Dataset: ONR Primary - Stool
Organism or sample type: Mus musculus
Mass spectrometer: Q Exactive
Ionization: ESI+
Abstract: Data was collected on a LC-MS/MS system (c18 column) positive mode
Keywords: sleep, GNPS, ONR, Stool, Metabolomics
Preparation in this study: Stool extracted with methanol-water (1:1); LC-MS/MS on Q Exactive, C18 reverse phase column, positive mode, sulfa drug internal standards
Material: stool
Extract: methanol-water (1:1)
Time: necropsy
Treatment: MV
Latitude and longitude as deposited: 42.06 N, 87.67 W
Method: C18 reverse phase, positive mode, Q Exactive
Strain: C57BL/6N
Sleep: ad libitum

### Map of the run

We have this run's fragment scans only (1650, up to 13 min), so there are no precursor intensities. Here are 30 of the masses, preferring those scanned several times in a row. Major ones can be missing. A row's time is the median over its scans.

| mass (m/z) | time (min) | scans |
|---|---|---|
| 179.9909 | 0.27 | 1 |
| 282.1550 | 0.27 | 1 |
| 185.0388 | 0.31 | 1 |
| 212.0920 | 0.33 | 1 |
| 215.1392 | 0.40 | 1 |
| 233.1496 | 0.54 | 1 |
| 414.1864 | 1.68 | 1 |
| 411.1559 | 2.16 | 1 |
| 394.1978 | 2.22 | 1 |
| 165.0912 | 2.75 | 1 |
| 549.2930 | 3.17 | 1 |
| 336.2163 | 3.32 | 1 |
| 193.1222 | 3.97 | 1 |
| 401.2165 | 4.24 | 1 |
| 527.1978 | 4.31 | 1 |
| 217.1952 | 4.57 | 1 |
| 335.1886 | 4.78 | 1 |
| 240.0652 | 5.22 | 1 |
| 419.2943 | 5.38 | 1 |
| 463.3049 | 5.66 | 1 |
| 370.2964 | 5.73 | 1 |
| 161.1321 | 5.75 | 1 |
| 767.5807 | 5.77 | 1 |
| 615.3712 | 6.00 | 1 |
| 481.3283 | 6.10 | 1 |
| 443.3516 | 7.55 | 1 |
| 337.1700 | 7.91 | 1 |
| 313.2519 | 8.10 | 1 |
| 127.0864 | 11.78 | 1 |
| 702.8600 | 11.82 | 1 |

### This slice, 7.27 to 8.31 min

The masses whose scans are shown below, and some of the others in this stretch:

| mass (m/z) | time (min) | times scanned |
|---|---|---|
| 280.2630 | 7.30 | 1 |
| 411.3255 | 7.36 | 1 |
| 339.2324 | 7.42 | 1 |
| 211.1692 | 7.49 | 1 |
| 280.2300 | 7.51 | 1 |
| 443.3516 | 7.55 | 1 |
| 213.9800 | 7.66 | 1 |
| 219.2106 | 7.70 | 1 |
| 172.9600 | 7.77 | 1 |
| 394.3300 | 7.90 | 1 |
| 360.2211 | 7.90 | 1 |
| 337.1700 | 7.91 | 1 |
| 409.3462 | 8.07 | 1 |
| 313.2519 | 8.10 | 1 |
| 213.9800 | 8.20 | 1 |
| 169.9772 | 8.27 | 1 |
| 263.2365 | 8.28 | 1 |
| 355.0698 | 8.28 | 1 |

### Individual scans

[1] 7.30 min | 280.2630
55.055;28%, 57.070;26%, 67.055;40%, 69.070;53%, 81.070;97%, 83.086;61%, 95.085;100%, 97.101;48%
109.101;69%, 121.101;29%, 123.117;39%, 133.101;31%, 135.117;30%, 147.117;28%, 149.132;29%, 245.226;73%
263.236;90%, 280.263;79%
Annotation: A weak lead: FA 18:2 amide, C18H33NO, [M+H]+.
Assigned peaks: 55.055 C4H7+; 57.070 C4H9+; 67.055 C5H7+; 69.070 C5H9+; 81.070 C6H9+ (loss of C12H25NO); 83.086 C6H11+ (loss of C12H23NO); 95.085 C7H11+ (loss of C11H23NO); 97.101 C7H13+ (loss of C11H21NO); 109.101 C8H13+ (loss of C10H21NO); 121.101 C9H13+ (loss of C9H21NO); 123.117 C9H15+ (loss of C9H19NO); 133.101 C10H13+; 135.117 C10H15+ (loss of C8H19NO); 147.117 C11H15+; 149.132 C11H17+ (loss of C7H17NO); 245.226 C18H29+ (loss of H2O + NH3); 263.236 C18H31O+ (loss of NH3); 280.263 precursor

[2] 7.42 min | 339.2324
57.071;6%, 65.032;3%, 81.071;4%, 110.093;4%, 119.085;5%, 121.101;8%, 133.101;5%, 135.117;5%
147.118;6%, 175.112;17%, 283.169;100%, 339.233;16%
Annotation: Ion formula C23H31O2+; adduct and structure open.
Assigned peaks: 57.071 C4H9+; 81.071 C6H9+; 119.085 C9H11+; 121.101 C9H13+; 133.101 C10H13+; 135.117 C10H15+; 147.118 C11H15+ (loss of C12H16O2); 175.112 C12H15O+ (loss of C11H16O); 283.169 C19H23O2+ (loss of C4H8); 339.233 precursor

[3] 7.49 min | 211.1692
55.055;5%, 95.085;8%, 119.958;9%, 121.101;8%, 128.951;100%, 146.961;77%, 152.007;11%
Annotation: Ion formula C13H23O2+; adduct and structure open. A better scan would help confirm this. Much of the strong signal is not assigned to this ion.

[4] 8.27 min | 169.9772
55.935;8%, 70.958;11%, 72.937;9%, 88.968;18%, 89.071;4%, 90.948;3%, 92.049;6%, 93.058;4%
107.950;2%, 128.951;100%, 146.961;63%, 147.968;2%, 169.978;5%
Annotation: Likely inorganic or metal-containing ion.

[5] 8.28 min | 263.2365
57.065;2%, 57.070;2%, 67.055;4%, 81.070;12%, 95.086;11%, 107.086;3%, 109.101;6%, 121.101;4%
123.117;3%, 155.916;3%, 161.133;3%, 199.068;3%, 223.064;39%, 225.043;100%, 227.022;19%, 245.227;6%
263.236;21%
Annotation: Likely siloxane background ion.

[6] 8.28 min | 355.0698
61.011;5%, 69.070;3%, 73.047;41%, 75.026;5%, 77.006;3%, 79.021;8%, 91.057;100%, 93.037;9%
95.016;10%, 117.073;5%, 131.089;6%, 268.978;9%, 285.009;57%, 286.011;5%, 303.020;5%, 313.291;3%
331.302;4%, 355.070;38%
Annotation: Likely siloxane background ion.

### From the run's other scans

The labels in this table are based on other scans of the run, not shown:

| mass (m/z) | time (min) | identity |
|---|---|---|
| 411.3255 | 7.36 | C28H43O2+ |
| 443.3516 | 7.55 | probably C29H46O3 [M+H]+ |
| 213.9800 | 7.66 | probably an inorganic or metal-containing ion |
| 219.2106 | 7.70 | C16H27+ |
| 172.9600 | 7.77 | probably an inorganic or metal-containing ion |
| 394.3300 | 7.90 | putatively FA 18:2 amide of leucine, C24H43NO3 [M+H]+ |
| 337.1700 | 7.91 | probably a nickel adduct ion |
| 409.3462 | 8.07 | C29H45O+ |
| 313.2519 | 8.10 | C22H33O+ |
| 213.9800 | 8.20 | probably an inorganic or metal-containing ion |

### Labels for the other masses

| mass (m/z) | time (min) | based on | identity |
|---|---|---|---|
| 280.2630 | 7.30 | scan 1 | tentatively FA 18:2 amide, C18H33NO [M+H]+ |
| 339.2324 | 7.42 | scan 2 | C23H31O2+ |
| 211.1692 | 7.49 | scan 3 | probably C13H23O2+ (the spectrum may be mixed) |
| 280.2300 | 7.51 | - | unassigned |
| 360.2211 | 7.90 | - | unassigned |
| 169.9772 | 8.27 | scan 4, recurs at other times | probably an inorganic or metal-containing ion (perhaps background, or a peak's tail) |
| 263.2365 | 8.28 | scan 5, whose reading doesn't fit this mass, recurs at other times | unassigned (perhaps background, or a peak's tail) |
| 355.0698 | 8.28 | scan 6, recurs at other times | probably a siloxane background ion (perhaps background, or a peak's tail) |